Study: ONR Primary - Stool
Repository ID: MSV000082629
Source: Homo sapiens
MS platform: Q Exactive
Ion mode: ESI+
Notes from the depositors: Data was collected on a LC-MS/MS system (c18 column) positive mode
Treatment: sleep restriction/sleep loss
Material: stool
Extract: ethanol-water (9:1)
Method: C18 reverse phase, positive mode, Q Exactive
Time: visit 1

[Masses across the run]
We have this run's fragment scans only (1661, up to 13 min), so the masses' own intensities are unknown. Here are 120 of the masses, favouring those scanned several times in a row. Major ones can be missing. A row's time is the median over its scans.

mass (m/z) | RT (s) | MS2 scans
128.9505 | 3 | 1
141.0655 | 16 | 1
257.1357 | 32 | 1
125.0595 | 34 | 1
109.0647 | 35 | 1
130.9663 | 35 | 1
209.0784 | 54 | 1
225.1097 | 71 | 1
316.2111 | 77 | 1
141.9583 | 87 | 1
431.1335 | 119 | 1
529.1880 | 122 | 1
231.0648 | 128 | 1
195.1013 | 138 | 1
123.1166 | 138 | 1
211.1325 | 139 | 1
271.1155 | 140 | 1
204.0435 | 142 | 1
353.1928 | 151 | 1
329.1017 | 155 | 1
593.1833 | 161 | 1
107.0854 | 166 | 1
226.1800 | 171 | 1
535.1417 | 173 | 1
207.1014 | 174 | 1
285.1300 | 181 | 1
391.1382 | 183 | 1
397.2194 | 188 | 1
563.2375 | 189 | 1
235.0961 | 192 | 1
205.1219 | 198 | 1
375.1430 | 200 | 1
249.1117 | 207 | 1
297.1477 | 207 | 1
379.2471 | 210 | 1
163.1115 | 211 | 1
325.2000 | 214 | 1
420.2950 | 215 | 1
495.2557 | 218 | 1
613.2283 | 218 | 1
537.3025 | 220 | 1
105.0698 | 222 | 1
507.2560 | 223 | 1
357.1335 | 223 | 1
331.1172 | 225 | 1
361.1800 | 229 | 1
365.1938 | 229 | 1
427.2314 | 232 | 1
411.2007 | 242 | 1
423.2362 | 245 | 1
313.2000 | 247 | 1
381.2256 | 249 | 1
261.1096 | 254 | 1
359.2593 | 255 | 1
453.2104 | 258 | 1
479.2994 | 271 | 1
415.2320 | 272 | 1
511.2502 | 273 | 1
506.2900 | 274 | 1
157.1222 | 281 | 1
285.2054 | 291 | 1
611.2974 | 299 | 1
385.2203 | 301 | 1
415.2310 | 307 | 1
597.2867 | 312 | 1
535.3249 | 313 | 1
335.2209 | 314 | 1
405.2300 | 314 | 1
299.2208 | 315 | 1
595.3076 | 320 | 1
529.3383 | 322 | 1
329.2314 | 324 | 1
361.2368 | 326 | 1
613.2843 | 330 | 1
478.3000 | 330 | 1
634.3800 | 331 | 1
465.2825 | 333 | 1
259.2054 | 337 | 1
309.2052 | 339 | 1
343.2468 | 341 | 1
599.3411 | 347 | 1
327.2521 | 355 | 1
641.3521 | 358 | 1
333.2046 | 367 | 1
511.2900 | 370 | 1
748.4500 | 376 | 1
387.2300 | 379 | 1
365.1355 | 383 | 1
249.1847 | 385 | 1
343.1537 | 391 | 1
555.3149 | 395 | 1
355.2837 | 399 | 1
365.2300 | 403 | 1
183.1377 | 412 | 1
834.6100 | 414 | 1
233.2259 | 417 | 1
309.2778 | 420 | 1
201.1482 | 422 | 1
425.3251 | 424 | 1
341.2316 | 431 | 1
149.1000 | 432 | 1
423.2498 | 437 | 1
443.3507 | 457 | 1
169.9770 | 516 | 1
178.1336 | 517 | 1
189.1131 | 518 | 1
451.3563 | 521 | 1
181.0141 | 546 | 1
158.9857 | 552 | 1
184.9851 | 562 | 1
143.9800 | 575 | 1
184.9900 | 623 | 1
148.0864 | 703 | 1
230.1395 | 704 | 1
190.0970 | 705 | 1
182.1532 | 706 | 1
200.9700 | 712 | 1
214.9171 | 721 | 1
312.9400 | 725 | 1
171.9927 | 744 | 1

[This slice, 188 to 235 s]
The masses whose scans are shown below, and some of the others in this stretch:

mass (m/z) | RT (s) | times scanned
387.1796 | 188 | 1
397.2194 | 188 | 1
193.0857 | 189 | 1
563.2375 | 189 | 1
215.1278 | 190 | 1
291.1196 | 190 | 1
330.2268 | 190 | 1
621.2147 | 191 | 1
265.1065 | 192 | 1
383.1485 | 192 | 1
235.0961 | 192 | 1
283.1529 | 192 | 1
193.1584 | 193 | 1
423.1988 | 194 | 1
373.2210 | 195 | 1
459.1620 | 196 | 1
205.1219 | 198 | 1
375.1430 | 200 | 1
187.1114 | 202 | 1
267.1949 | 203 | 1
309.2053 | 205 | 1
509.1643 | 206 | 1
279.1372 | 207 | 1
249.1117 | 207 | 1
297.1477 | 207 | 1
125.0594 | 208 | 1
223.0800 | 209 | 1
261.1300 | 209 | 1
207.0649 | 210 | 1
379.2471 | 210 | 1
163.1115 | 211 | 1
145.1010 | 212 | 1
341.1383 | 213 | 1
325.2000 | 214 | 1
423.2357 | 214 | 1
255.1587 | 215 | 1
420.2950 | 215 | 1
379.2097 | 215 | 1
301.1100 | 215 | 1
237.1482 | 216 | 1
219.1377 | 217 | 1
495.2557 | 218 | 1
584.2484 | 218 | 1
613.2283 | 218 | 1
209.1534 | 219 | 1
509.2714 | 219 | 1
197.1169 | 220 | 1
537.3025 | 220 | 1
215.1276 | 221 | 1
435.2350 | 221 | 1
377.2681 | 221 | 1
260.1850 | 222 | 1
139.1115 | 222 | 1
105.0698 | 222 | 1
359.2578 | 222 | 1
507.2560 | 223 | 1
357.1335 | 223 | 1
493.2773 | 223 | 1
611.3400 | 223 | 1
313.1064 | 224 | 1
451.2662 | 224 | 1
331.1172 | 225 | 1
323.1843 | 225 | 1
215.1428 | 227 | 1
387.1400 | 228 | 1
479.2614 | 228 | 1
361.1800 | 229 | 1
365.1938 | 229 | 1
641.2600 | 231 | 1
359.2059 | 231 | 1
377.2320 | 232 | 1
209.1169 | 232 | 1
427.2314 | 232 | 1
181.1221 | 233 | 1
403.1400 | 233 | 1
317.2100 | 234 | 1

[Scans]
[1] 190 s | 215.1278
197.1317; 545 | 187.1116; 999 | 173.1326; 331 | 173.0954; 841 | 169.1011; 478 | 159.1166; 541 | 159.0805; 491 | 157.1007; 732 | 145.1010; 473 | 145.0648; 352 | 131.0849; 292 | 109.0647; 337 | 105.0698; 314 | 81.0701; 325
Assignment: Tentative composition C11H19O4+. This scan alone may not settle the call.

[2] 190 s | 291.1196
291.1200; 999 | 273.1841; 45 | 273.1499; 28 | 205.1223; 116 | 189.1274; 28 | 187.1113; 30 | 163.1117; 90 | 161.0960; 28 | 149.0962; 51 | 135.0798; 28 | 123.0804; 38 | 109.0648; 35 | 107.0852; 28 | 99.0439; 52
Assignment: Peaks explained: 205.1223 C13H17O2+, 163.1117 C11H15O+, 149.0962 C10H13O+, 99.0439 C5H7O2+. Ion C14H20NaO5+, likely [M+Na]+ of C14H20O5; structure open.

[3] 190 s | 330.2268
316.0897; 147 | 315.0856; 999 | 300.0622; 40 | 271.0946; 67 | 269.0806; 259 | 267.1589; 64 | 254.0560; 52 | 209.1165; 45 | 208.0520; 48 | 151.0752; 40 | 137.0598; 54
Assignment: Tentative composition C17H32NO5+. This scan alone may not settle the call. Some main peaks are unassigned, so the spectrum may be mixed.

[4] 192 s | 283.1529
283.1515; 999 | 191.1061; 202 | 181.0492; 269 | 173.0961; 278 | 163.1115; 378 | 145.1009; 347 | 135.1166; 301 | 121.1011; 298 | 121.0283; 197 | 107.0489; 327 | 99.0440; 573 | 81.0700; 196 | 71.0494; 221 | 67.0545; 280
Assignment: Tentative formulas, best first: C15H23O5+, score 0.88. Assuming C15H23O5+: peaks explained: 163.1115 C11H15O+, 145.1009 C11H13+, 99.0440 C5H7O2+. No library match. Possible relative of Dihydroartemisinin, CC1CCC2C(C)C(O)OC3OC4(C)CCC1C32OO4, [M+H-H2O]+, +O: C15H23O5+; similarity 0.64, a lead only.

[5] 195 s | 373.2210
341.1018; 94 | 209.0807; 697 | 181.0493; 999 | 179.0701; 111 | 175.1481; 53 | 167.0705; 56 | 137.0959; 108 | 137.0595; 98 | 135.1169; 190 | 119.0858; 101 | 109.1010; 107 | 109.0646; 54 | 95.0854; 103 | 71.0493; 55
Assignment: Low-mass fragments fit 137.0959 C9H13O+, 135.1169 C10H15+, 119.0858 C9H11+, 109.1010 C8H13+, 95.0854 C7H11+. No confident formula. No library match.

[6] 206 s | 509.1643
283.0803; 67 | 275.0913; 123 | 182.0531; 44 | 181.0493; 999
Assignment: Assigned product ions: 283.0803 C13H15O7+, 275.0913 C15H15O5+, 181.0493 C9H9O4+. Ion formula C24H29O12+; adduct and structure open.

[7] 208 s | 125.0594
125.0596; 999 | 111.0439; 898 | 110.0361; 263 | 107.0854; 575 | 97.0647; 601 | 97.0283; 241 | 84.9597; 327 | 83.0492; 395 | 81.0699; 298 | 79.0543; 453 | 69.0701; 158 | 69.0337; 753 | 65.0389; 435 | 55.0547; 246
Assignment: Fragments: 111.0439 C6H7O2+, 97.0647 C6H9O+, 83.0492 C5H7O+, 79.0543 C6H7+, 69.0337 C4H5O+, 65.0389 C5H5+. Ion formula C7H9O2+; adduct and structure open.

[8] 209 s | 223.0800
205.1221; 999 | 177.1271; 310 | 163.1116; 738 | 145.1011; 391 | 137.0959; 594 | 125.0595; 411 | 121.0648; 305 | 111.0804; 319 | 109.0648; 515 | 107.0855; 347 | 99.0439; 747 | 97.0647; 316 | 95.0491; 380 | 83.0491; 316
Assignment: Low-mass fragments fit 163.1116 C11H15O+, 137.0959 C9H13O+, 125.0595 C7H9O2+, 109.0648 C7H9O+, 99.0439 C5H7O2+. No confident formula. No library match.

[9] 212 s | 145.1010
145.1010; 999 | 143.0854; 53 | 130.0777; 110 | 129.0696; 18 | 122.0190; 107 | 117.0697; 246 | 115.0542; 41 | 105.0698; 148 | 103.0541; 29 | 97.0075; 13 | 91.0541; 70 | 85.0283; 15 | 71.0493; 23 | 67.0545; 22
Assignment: Fragment formulas: 117.0697 C9H9+, 115.0542 C9H7+, 105.0698 C8H9+, 103.0541 C8H7+, 91.0541 C7H7+, 67.0545 C5H7+. Ion formula C11H13+; adduct and structure open.

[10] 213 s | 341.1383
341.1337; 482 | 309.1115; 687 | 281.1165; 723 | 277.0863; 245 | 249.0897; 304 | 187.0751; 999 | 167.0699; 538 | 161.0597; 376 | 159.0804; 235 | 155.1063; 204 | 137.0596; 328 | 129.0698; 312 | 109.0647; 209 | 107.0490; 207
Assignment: Peaks explained: 309.1115 C19H17O4+, 281.1165 C18H17O3+, 187.0751 C12H11O2+. Ion formula C20H21O5+; adduct and structure open.
Candidates for C20H22O6 [M+H-H2O]+, with the chance of each: COc1cc(C2COc3c(OC)cc(C=CCO)cc32)cc(OC)c1O, p=0.17 | none of these, p=0.83

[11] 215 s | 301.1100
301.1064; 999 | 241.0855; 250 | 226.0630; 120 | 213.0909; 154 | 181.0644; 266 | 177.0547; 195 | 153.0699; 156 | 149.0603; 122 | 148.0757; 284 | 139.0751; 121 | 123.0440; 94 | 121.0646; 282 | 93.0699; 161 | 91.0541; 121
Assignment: Low-mass fragments fit 153.0699 C12H9+, 123.0440 C7H7O2+, 121.0646 C8H9O+, 93.0699 C7H9+, 91.0541 C7H7+. Commonly read as 91.0541 (benzyl or tropylium), though other structures fit. Tentative formulas, best first: C17H18ClN2O+, score 0.17. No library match.

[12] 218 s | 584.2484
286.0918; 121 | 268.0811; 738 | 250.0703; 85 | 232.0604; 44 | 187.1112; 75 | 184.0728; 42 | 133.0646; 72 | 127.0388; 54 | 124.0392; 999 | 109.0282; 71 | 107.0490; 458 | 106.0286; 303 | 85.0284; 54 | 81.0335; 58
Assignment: Fragments: 268.0811 C12H14NO6+, 124.0392 C6H6NO2+, 107.0490 C7H7O+, 106.0286 C6H4NO+. Ion formula C31H38NO10+; adduct and structure open.

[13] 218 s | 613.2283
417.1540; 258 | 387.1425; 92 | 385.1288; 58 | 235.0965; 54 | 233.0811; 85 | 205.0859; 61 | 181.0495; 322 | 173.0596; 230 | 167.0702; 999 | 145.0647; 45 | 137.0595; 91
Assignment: Peaks explained: 417.1540 C22H25O8+, 181.0495 C9H9O4+, 173.0596 C11H9O2+, 167.0702 C9H11O3+. Tentative composition C32H37O12+. Class: Furanoid lignans.

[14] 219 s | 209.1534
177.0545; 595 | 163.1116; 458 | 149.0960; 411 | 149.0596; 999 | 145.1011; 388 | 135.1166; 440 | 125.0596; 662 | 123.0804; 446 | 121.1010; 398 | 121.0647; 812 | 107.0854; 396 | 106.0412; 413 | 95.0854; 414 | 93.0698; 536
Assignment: Neutral losses: C2H6O to 163.1116. Ion C13H21O2+, likely [M+H]+ of C13H20O2; structure open.

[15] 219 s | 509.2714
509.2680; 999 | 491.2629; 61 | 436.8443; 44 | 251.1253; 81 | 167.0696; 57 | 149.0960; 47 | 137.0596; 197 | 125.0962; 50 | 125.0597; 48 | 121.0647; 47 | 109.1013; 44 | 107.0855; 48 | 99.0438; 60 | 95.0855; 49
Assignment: Low-mass fragments fit 137.0596 C8H9O2+, 125.0597 C7H9O2+, 107.0855 C8H11+, 99.0438 C5H7O2+, 95.0855 C7H11+. No confident formula. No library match.

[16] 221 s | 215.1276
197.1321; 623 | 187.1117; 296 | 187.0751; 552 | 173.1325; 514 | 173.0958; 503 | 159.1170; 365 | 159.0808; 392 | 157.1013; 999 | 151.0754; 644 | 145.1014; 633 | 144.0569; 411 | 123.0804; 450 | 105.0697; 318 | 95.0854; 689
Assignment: Ion formula C11H19O4+; adduct and structure open. This scan alone may not settle the call.

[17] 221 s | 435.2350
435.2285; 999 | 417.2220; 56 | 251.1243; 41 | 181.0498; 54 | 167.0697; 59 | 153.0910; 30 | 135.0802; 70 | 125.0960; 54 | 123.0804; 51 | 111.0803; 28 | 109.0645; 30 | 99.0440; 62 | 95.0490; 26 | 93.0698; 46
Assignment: Low-mass fragments fit 153.0910 C9H13O2+, 111.0803 C7H11O+, 109.0645 C7H9O+, 99.0440 C5H7O2+, 93.0698 C7H9+. No confident formula. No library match.

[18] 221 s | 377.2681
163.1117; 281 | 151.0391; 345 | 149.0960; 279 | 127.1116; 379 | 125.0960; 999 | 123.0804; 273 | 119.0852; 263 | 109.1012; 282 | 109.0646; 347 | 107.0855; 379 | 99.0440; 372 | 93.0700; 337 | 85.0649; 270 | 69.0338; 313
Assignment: Ion formula C23H37O4+; adduct and structure open. This scan alone may not settle the call.

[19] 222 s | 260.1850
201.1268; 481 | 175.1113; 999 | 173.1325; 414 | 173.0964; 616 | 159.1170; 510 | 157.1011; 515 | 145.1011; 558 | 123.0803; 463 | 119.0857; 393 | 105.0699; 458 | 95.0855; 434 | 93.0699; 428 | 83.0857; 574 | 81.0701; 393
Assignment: Fragment formulas: 175.1113 C12H15O+, 83.0857 C6H11+. Tentative composition C13H26NO4+.

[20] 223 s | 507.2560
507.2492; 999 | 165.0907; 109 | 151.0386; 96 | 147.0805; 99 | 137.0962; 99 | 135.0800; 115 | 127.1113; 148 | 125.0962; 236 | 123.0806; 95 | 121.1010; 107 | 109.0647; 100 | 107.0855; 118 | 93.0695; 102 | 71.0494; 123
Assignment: Low-mass fragments fit 127.1113 C8H15O+, 109.0647 C7H9O+, 107.0855 C8H11+, 93.0695 C7H9+, 71.0494 C4H7O+. No confident formula. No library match.

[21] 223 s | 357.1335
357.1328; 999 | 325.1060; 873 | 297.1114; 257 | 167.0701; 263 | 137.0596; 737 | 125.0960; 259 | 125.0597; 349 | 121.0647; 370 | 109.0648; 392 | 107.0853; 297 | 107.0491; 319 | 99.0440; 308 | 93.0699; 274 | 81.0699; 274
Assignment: Tentative composition C20H21O6+. This scan alone may not settle the call.
Candidates for C20H20O6 [M+H]+, with the chance of each: Denudanolide A, C=CCC1=CC2(OC)OC(=O)C(C1=O)C(c1ccc3c(c1)OCO3)C2C, p=0.10 | none of these, p=0.90

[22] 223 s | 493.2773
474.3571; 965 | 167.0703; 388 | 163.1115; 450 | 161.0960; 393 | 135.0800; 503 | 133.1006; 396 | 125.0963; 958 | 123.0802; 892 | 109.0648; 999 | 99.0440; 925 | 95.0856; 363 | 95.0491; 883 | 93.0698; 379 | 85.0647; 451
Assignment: Low-mass fragments fit 163.1115 C11H15O+, 109.0648 C7H9O+, 99.0440 C5H7O2+, 95.0491 C6H7O+, 85.0647 C5H9O+. No confident formula. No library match.

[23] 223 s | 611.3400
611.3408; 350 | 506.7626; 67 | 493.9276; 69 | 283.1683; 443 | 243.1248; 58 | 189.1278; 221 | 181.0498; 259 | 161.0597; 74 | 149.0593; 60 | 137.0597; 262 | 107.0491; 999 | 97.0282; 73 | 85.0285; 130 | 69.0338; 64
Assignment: Low-mass fragments fit 137.0597 C8H9O2+, 107.0491 C7H7O+, 97.0282 C5H5O2+, 85.0285 C4H5O2+, 69.0338 C4H5O+. No confident formula. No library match.

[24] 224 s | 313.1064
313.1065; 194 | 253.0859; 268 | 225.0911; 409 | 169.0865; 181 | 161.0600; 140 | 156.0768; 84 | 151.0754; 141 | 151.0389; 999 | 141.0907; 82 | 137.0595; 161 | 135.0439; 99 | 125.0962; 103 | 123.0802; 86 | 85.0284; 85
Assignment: Ion formula C18H17O5+; adduct and structure open.

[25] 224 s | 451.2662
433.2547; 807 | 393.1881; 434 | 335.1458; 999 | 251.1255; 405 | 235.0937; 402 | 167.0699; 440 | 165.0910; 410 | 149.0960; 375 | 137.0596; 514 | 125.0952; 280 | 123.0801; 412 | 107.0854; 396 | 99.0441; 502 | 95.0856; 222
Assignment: Tentative formulas, best first: C23H40NaO7+, score 0.72. If right, neutral C23H40O7, [M+Na]+. Assuming C23H40NaO7+: fragments: 433.2547 C23H38NaO6+, 393.1881 C19H30NaO7+, 335.1458 C16H24NaO6+, 167.0699 C9H11O3+, 137.0596 C8H9O2+, 99.0441 C5H7O2+. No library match.

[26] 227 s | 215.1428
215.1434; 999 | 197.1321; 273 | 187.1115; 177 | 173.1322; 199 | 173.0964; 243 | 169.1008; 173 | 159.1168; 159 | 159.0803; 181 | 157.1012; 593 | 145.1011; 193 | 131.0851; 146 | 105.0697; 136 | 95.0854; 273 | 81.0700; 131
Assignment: Peaks explained: 197.1321 C15H17+, 173.0964 C12H13O+, 157.1012 C12H13+, 95.0854 C7H11+. Ion formula C15H19O+; adduct and structure open. Class: Prenol lipids.

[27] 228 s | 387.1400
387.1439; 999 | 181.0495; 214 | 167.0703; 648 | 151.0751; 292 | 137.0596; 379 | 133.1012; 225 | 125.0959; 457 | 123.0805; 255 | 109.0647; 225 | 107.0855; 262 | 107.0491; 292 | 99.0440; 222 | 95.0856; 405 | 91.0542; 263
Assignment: Low-mass fragments fit 167.0703 C9H11O3+, 137.0596 C8H9O2+, 107.0491 C7H7O+, 95.0856 C7H11+, 91.0542 C7H7+. Commonly read as 91.0542 (benzyl or tropylium), though other structures fit. Tentative formulas, best first: C17H27N2O4S2+, score 0.24; C16H23N2O9+, score 0.13. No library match. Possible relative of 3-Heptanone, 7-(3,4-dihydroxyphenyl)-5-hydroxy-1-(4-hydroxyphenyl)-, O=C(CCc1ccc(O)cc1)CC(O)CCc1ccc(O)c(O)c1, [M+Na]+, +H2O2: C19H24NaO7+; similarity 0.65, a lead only.

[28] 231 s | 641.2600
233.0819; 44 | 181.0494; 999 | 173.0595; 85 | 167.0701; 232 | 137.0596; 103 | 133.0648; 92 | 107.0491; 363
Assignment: Low-mass fragments fit 167.0701 C9H11O3+, 137.0596 C8H9O2+, 107.0491 C7H7O+. No confident formula. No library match.

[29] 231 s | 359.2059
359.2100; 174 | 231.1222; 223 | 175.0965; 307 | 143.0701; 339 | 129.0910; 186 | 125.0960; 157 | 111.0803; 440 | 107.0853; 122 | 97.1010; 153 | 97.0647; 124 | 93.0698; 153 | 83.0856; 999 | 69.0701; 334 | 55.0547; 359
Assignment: Peaks explained: 143.0701 C7H11O3+, 111.0803 C7H11O+, 83.0856 C6H11+, 55.0547 C4H7+. Tentative composition C18H31O7+.

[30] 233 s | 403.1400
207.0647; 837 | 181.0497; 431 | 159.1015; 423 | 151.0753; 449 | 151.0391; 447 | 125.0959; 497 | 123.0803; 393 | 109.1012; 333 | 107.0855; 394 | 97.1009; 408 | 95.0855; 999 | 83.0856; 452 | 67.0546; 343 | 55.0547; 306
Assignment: Low-mass fragments fit 159.1015 C8H15O3+, 151.0753 C9H11O2+, 97.1009 C7H13+, 95.0855 C7H11+, 83.0856 C6H11+. No confident formula. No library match.

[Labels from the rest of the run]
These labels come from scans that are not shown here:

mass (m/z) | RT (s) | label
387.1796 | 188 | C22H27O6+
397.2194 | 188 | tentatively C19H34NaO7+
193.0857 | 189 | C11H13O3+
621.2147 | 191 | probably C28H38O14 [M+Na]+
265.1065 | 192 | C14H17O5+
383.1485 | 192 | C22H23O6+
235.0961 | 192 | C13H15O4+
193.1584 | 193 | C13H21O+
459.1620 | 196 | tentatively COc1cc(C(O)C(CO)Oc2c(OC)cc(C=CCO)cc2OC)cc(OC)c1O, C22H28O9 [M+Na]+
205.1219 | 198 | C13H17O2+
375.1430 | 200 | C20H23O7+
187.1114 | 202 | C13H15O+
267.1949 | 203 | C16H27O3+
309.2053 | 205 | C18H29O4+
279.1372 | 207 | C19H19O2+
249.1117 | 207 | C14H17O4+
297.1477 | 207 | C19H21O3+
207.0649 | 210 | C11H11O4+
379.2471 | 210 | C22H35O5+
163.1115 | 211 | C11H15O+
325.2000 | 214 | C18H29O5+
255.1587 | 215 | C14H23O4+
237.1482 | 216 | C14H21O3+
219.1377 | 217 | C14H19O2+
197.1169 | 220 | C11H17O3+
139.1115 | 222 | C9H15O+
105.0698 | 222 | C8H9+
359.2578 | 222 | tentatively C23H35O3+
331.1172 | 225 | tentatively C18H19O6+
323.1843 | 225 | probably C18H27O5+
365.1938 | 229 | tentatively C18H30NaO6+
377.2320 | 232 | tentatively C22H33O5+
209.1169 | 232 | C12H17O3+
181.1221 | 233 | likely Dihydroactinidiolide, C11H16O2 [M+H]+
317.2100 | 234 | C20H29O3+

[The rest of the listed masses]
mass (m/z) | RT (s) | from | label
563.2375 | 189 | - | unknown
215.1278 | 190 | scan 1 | tentatively C11H19O4+
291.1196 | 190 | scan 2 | probably C14H20O5 [M+Na]+
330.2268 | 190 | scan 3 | tentatively C17H32NO5+ (the spectrum may be mixed)
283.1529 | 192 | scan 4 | unknown
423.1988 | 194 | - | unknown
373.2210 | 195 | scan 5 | unknown
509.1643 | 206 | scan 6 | C24H29O12+
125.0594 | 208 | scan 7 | C7H9O2+
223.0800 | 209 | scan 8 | unknown
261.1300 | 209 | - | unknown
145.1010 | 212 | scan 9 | C11H13+
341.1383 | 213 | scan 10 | C20H21O5+
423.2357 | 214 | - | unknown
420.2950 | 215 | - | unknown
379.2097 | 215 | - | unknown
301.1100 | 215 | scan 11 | unknown
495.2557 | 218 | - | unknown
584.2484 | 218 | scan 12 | C31H38NO10+
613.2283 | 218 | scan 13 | tentatively C32H37O12+
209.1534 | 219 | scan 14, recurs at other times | probably C13H20O2 [M+H]+ (perhaps background, or a peak's tail)
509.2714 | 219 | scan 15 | unknown
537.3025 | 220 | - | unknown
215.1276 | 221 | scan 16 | probably C11H19O4+
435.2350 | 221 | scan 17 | unknown
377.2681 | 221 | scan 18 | probably C23H37O4+
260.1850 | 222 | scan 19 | tentatively C13H26NO4+
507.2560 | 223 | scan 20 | unknown
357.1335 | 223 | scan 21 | tentatively C20H21O6+
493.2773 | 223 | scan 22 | unknown
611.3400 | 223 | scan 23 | unknown
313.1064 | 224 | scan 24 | C18H17O5+
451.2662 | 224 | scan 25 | unknown
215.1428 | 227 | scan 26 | C15H19O+
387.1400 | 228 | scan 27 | unknown
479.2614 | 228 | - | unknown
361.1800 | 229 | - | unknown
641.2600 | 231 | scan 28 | unknown
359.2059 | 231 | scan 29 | tentatively C18H31O7+
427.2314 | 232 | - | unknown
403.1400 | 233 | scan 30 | unknown